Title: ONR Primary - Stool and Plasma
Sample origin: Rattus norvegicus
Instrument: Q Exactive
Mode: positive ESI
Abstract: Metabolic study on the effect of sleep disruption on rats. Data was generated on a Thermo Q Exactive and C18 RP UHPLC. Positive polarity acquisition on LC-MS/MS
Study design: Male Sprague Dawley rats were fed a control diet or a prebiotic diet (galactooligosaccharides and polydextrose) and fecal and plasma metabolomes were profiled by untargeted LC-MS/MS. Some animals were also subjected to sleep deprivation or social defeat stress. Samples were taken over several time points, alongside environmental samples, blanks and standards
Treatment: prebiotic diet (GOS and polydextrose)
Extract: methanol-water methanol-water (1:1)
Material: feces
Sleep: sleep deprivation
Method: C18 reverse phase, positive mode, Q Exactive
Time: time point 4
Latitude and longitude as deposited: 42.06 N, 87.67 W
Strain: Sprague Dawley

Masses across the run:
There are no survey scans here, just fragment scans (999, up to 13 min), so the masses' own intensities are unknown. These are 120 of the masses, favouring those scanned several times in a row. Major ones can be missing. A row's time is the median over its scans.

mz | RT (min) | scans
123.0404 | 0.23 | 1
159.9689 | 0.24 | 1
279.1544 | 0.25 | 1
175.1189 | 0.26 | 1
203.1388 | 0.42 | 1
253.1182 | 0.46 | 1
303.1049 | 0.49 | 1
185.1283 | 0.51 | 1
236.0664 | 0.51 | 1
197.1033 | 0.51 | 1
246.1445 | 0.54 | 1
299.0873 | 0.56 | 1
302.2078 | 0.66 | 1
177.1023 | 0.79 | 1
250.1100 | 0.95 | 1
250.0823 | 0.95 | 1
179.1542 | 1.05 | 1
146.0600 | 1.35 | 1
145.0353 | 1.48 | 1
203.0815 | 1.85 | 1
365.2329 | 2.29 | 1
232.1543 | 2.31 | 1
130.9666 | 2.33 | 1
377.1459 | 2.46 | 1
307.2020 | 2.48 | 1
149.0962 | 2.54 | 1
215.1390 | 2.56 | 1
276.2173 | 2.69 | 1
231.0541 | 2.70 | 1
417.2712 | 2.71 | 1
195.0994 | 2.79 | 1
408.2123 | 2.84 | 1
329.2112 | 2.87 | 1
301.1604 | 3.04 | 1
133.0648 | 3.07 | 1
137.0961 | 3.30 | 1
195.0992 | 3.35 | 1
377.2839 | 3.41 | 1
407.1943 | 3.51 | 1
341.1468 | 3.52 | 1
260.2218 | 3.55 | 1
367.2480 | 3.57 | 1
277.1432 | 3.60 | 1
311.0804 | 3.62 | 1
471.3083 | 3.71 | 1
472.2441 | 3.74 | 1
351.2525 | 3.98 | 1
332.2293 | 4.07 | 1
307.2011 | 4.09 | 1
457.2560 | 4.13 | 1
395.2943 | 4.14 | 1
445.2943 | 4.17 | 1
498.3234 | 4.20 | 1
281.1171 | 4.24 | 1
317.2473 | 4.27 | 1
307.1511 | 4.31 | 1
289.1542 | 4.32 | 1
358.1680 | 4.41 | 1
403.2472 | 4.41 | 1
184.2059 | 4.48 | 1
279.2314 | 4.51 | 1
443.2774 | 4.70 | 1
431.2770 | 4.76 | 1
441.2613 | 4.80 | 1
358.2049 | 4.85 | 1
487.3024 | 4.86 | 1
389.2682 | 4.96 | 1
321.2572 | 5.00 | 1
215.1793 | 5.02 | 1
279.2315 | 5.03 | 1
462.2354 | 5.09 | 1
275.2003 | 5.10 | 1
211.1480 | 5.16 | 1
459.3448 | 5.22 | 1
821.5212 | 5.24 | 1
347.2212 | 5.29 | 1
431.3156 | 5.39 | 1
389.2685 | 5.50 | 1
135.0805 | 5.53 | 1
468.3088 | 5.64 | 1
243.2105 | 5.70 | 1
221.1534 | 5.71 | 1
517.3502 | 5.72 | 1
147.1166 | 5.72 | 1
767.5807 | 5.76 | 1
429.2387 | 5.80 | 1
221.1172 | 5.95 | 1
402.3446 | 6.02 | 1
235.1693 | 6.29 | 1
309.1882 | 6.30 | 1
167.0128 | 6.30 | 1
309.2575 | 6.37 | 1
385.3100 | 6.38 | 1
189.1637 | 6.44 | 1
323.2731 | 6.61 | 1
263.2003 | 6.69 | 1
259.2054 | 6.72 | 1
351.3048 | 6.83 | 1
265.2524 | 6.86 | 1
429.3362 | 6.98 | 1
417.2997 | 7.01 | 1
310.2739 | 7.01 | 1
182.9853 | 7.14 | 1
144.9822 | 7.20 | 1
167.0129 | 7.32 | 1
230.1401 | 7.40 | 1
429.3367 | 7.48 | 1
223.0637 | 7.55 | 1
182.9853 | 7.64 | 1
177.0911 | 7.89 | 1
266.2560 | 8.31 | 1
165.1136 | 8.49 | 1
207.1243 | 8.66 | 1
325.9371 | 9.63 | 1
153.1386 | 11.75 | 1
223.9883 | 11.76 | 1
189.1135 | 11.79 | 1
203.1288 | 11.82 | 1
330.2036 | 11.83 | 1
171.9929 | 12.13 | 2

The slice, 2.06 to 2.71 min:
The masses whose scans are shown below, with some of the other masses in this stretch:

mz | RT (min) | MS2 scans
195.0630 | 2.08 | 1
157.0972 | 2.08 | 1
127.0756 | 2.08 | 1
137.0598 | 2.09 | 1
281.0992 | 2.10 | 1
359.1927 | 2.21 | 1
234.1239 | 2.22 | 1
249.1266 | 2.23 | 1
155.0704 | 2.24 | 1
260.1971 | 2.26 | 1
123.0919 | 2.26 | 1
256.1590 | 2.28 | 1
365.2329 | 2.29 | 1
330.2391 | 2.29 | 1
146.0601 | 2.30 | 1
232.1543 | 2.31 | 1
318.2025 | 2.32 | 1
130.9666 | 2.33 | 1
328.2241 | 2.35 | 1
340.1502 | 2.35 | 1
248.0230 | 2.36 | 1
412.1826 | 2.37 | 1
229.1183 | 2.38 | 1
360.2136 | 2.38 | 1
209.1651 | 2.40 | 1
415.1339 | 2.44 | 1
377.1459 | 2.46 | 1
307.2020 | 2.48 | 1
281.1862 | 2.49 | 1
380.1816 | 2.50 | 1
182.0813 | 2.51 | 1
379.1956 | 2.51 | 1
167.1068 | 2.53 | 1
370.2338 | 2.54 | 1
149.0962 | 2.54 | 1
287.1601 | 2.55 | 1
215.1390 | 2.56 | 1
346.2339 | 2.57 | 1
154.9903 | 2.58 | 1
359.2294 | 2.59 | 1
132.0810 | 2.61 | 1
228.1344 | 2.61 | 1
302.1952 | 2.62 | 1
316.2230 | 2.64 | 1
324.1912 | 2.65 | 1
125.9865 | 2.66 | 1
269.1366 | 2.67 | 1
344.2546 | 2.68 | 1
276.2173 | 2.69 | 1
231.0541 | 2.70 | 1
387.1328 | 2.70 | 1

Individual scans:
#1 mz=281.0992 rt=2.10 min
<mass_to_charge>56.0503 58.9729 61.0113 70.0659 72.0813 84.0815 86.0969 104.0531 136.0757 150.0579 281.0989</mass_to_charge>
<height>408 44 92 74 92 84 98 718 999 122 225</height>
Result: Likely H-met-met-oh, CSCCC(N)C(=O)NC(CCSC)C(=O)O or a close isomer (C10H20N2O3S2, [M+H]+). Confidence 0.71.
Assigned peaks: 56.0503 C3H6N+; 61.0113 C2H5S+; 70.0659 C4H8N+; 72.0813 C4H10N+; 84.0815 C5H10N+; 86.0969 C5H12N+; 104.0531 C4H10NS+; 136.0757 C8H10NO+; 150.0579 C5H12NO2S+; 281.0989 precursor

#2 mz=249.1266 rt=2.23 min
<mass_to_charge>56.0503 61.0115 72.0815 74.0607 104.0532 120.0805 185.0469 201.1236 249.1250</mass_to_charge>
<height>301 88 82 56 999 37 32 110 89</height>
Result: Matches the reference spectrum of met-val. Formula C10H20N2O3S, ion [M+H]+, structure CSCCC(N)C(=O)NC(C(=O)O)C(C)C. Stereochemistry is not determined.
Assigned peaks: 56.0503 C3H6N+; 61.0115 C2H5S+; 72.0815 C4H10N+ valine immonium; 74.0607 C3H8NO+; 104.0532 C4H10NS+; 120.0805 C8H10N+; 201.1236 C9H17N2O3+ loss of CH4S; 249.1250 precursor

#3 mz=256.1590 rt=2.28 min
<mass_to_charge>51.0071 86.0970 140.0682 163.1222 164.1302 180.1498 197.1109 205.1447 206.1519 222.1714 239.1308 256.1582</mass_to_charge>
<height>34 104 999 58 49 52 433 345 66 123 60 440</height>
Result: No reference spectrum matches. No confident formula. Neutral losses: H2S to 222.1714. Small ions: 86.0970 C5H12N+.

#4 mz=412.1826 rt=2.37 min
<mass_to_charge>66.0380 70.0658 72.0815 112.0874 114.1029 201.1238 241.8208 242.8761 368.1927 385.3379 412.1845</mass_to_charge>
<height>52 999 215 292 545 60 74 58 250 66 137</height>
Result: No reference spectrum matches. Tentative formulas, best first: C17H26N5O7+ 0.25. Neutral losses: CO2 to 368.1927. Small ions: 114.1029 C5H12N3+, 112.0874 C5H10N3+, 70.0658 C4H8N+.

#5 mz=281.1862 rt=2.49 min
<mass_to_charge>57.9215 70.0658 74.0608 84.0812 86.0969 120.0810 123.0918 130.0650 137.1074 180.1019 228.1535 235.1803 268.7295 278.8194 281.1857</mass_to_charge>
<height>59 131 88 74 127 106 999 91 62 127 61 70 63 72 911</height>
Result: Tentative composition C15H25N2O3+. Another ion of the same compound would help confirm this. Confidence 0.53.
Assigned peaks: 70.0658 C4H8N+; 74.0608 C3H8NO+; 84.0812 C5H10N+; 86.0969 C5H12N+; 120.0810 C8H10N+; 123.0918 C7H11N2+; 130.0650 C9H8N+; 137.1074 C8H13N2+; 180.1019 C10H14NO2+; 235.1803 C14H23N2O+ loss of CH2O2; 281.1857 precursor

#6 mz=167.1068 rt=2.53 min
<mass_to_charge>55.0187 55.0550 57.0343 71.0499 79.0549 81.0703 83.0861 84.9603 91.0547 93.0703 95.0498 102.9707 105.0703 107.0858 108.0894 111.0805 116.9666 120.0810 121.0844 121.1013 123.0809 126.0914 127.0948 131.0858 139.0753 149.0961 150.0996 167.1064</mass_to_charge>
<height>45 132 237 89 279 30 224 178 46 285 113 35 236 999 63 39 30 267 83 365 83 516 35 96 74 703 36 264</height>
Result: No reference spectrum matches. No confident formula. Neutral losses: H2O to 149.0961, CH2O2 to 121.1013, C2H4O2 to 107.0858. Small ions: 149.0961 C10H13O+, 126.0914 C7H12NO+, 123.0809 C8H11O+, 121.1013 C9H13+, 120.0810 C8H10N+, 107.0858 C8H11+, 105.0703 C8H9+, 95.0498 C6H7O+, 93.0703 C7H9+, 83.0861 C6H11+, 79.0549 C6H7+.

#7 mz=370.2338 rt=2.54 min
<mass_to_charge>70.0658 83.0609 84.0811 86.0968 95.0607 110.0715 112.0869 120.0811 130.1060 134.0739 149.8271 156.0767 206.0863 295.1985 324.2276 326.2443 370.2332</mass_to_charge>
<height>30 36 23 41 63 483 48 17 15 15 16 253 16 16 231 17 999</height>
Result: Tentative composition C18H32N3O5+. Confidence 0.84.
Assigned peaks: 70.0658 C4H8N+; 83.0609 C4H7N2+; 84.0811 C5H10N+; 86.0968 C5H12N+; 95.0607 C5H7N2+; 110.0715 C5H8N3+; 112.0869 C5H10N3+; 156.0767 C6H10N3O2+; 370.2332 precursor

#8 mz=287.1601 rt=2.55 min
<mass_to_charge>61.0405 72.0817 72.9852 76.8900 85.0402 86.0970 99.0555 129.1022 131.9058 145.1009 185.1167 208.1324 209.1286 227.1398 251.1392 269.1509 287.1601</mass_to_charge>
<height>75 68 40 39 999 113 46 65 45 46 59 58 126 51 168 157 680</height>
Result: C13H23N2O5+; most likely C13H22N2O5 as [M+H]+. No structure assigned. Confidence 0.81.
Assigned peaks: 72.0817 C4H10N+; 85.0402 C3H5N2O+; 86.0970 C5H12N+; 99.0555 C4H7N2O+; 129.1022 C6H13N2O+; 145.1009 C11H13+; 185.1167 C10H17O3+; 209.1286 C11H17N2O2+ loss of C2H6O3; 227.1398 C11H19N2O3+ loss of C2H4O2; 251.1392 C13H19N2O3+ loss of 2 H2O; 269.1509 C13H21N2O4+ loss of H2O; 287.1601 precursor
Possible structures for C13H22N2O5 [M+H]+ (probability): O=C(O)CCCCCCCC(C(=O)O)C1CNC(=O)N1 (in silico) 13%; other 87%

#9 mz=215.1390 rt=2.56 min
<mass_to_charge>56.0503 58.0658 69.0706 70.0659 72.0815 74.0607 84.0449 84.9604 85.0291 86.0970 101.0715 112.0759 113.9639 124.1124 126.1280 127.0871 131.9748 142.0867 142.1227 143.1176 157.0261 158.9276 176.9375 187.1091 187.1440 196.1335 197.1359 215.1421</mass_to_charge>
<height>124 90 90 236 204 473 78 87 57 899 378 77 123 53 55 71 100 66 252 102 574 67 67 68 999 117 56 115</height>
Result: C10H19N2O3+; most likely C10H18N2O3 as [M+H]+. No structure assigned. Confidence 0.74.
Assigned peaks: 56.0503 C3H6N+; 58.0658 C3H8N+; 69.0706 C5H9+; 70.0659 C4H8N+; 72.0815 C4H10N+; 74.0607 C3H8NO+; 84.0449 C4H6NO+; 85.0291 C4H5O2+; 86.0970 C5H12N+; 101.0715 C4H9N2O+; 112.0759 C6H10NO+; 124.1124 C8H14N+ loss of C2H5NO3; 126.1280 C8H16N+ loss of C2H3NO3; 127.0871 C6H11N2O+ loss of C4H8O2; 142.0867 C7H12NO2+ loss of C3H7NO; 142.1227 C8H16NO+ loss of C2H3NO2; 143.1176 C7H15N2O+ loss of C3H4O2; 187.1440 C9H19N2O2+ loss of CO
Possible structures (probability): Thr-Ile, CCC(C)C(NC(=O)C(N)C(C)O)C(=O)O as [M+H-H2O]+ 13%; CC(C)CC1NC(=O)C(C(C)O)NC1=O as [M+H]+ 9%; 3-butan-2-yl-6-(1-hydroxyethyl)piperazine-2,5-dione, CCC(C)C1NC(=O)C(C(C)O)NC1=O as [M+H]+ (in silico) 7%; other 71%

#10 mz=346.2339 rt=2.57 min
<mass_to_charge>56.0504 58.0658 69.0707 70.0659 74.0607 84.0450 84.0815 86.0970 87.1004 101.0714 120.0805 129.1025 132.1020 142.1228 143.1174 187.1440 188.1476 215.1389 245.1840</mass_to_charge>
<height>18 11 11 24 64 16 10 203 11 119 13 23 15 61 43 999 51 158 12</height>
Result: C16H32N3O5+; most likely C16H31N3O5 as [M+H]+. No structure assigned. Confidence 0.98.
Assigned peaks: 74.0607 C3H8NO+; 86.0970 C5H12N+; 101.0714 C4H9N2O+; 142.1228 C8H16NO+; 143.1174 C7H15N2O+; 187.1440 C9H19N2O2+; 215.1389 C10H19N2O3+
Possible structures for C16H31N3O5 [M+H]+ (probability): Thr-Ile-Ile, CCC(C)C(NC(=O)C(NC(=O)C(N)C(C)O)C(C)CC)C(=O)O 13%; Thr-Ile-Leu, CCC(C)C(NC(=O)C(N)C(C)O)C(=O)NC(CC(C)C)C(=O)O 7%; Thr-Leu-Ile, CCC(C)C(NC(=O)C(CC(C)C)NC(=O)C(N)C(C)O)C(=O)O 5%; other 75%

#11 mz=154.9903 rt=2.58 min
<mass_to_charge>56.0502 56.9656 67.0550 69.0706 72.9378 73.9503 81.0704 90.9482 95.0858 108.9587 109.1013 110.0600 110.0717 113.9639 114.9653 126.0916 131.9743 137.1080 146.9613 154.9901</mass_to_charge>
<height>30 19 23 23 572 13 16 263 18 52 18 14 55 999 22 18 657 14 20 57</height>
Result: Likely inorganic or metal-containing ion. Confidence 0.80.

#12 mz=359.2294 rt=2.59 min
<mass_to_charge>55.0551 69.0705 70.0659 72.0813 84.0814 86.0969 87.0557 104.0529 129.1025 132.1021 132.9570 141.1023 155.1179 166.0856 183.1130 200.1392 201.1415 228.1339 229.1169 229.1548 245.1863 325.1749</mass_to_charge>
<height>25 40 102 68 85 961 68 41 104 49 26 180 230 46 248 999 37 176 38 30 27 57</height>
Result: [M+H]+ of C16H30N4O5; a weak lead is Asn-Leu-Ile, CCC(C)C(NC(=O)C(CC(C)C)NC(=O)C(N)CC(N)=O)C(=O)O or something close to it. Confidence 0.52. Class: Polypeptides.
Assigned peaks: 69.0705 C5H9+; 70.0659 C4H8N+; 72.0813 C4H10N+; 84.0814 C5H10N+; 86.0969 C5H12N+; 87.0557 C3H7N2O+; 129.1025 C6H13N2O+; 132.1021 C6H14NO2+; 141.1023 C7H13N2O+; 155.1179 C8H15N2O+; 183.1130 C9H15N2O2+; 200.1392 C9H18N3O2+; 228.1339 C10H18N3O3+

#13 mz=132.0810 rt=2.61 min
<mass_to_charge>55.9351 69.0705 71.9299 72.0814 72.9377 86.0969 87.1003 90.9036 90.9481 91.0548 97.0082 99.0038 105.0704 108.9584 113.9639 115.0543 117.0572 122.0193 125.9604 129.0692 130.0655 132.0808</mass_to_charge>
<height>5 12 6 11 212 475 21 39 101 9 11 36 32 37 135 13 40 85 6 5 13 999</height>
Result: Tentative composition C9H10N+.

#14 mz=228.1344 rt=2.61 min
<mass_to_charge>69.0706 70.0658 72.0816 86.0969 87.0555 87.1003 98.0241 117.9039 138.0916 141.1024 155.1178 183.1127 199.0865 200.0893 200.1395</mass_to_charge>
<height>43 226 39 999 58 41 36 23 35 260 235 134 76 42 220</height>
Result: Tentative composition C10H18N3O3+. Another ion of the same compound would help confirm this. Confidence 0.68.
Assigned peaks: 69.0706 C5H9+; 70.0658 C4H8N+; 86.0969 C5H12N+; 87.0555 C3H7N2O+; 141.1024 C7H13N2O+ loss of C3H5NO2; 155.1178 C8H15N2O+ loss of C2H3NO2; 183.1127 C9H15N2O2+ loss of CH3NO; 200.1395 C9H18N3O2+ loss of CO

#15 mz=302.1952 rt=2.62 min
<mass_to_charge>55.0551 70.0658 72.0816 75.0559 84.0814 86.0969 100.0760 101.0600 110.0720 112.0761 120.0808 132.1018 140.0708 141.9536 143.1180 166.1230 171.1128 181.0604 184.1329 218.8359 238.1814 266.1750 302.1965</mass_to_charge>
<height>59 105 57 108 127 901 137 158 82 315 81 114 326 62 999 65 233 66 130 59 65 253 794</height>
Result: C15H28NO5+; most likely C15H27NO5 as [M+H]+. No structure assigned. This scan alone may not settle the call. Confidence 0.70.
Assigned peaks: 55.0551 C4H7+; 70.0658 C4H8N+; 72.0816 C4H10N+; 84.0814 C5H10N+; 86.0969 C5H12N+; 100.0760 C5H10NO+; 101.0600 C5H9O2+; 112.0761 C6H10NO+; 120.0808 C8H10N+; 132.1018 C6H14NO2+; 140.0708 C7H10NO2+; 166.1230 C10H16NO+; 184.1329 C10H18NO2+; 238.1814 C14H24NO2+ loss of CH2O2 + H2O; 266.1750 C15H24NO3+ loss of 2 H2O; 302.1965 precursor

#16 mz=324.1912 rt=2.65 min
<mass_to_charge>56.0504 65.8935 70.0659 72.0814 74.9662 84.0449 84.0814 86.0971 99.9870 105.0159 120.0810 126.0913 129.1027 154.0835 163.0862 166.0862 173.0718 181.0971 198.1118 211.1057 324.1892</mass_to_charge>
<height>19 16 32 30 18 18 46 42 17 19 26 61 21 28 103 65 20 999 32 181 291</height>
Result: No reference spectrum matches. Tentative formulas, best first: C16H26N3O4+ 0.28. Small ions: 126.0913 C7H12NO+.

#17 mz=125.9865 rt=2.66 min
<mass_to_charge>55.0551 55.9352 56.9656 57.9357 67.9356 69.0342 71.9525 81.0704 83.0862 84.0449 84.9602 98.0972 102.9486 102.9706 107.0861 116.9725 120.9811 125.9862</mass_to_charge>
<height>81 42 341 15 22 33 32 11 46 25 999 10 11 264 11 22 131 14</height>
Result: Probably not a sample metabolite as such: calcium adduct ion, CaC3H4NO2+. Confidence 0.65.

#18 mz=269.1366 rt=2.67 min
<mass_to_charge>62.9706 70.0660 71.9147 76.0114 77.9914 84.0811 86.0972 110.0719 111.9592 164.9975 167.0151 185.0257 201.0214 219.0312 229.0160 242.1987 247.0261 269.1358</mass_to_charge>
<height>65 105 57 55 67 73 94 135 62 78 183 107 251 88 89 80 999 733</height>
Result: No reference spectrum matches. No confident formula. Small ions: 110.0719 C5H8N3+, 84.0811 C5H10N+.

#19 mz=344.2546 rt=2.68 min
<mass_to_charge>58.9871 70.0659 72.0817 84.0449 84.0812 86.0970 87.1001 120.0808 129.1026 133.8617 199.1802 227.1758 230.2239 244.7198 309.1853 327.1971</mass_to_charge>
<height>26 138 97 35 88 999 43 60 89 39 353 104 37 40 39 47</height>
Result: C17H34N3O4+; most likely C17H33N3O4 as [M+H]+. No structure assigned. Confidence 0.95.
Assigned peaks: 70.0659 C4H8N+; 72.0817 C4H10N+; 84.0812 C5H10N+; 86.0970 C5H12N+; 120.0808 C8H10N+; 129.1026 C6H13N2O+; 199.1802 C11H23N2O+; 227.1758 C12H23N2O2+
Possible structures for C17H33N3O4 [M+H]+ (probability): Ile-Ile-Val, CCC(C)C(N)C(=O)NC(C(=O)NC(C(=O)O)C(C)C)C(C)CC 18%; Leu-Ile-Val, CCC(C)C(NC(=O)C(N)CC(C)C)C(=O)NC(C(=O)O)C(C)C 7%; Ile-Leu-Val, CCC(C)C(N)C(=O)NC(CC(C)C)C(=O)NC(C(=O)O)C(C)C 7%; Leu-Leu-Val, CC(C)CC(N)C(=O)NC(CC(C)C)C(=O)NC(C(=O)O)C(C)C 5%; other 63%

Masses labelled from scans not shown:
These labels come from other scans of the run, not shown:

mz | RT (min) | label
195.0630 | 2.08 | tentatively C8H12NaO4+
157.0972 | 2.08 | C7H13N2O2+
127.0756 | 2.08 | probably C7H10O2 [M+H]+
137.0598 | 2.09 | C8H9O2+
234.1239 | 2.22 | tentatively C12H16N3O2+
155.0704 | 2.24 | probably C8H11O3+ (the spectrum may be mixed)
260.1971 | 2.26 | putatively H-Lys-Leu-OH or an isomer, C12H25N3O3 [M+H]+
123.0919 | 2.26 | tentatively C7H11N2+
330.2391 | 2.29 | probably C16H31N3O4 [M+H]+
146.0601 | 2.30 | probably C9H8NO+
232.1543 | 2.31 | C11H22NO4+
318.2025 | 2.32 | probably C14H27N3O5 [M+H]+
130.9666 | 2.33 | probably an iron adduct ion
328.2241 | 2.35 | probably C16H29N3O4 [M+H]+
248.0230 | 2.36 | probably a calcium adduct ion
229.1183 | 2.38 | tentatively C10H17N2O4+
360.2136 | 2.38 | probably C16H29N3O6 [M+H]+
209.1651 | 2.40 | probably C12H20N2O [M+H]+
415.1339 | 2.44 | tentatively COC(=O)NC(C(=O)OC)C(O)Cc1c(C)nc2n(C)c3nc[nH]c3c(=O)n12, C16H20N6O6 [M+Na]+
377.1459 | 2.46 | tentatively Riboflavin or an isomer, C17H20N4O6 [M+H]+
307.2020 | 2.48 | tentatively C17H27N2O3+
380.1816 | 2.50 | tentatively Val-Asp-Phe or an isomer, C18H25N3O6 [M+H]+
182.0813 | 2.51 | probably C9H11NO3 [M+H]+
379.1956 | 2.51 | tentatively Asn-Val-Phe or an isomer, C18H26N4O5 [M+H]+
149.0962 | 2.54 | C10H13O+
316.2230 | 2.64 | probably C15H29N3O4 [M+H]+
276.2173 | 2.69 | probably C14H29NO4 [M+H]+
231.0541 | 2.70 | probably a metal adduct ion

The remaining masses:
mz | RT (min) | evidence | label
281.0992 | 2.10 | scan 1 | likely H-met-met-oh or an isomer, C10H20N2O3S2 [M+H]+
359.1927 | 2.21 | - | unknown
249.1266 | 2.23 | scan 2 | putatively met-val, C10H20N2O3S [M+H]+
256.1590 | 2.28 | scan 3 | unknown
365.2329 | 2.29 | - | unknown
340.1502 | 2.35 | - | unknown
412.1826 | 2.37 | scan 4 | unknown
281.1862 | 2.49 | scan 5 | tentatively C15H25N2O3+
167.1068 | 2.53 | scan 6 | unknown
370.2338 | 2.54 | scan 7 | tentatively C18H32N3O5+
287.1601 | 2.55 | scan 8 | probably C13H22N2O5 [M+H]+
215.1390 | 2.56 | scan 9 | probably C10H18N2O3 [M+H]+
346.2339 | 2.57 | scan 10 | probably C16H31N3O5 [M+H]+
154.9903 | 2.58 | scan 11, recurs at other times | probably an inorganic or metal-containing ion (perhaps background, or a peak's tail)
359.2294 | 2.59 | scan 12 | tentatively Asn-Leu-Ile or an isomer, C16H30N4O5 [M+H]+
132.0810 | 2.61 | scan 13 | tentatively C9H10N+
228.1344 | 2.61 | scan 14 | tentatively C10H18N3O3+
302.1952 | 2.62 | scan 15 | probably C15H27NO5 [M+H]+
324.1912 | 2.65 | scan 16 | unknown
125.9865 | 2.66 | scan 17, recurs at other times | probably a calcium adduct ion (perhaps background, or a peak's tail)
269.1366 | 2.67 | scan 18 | unknown
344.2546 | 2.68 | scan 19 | probably C17H33N3O4 [M+H]+
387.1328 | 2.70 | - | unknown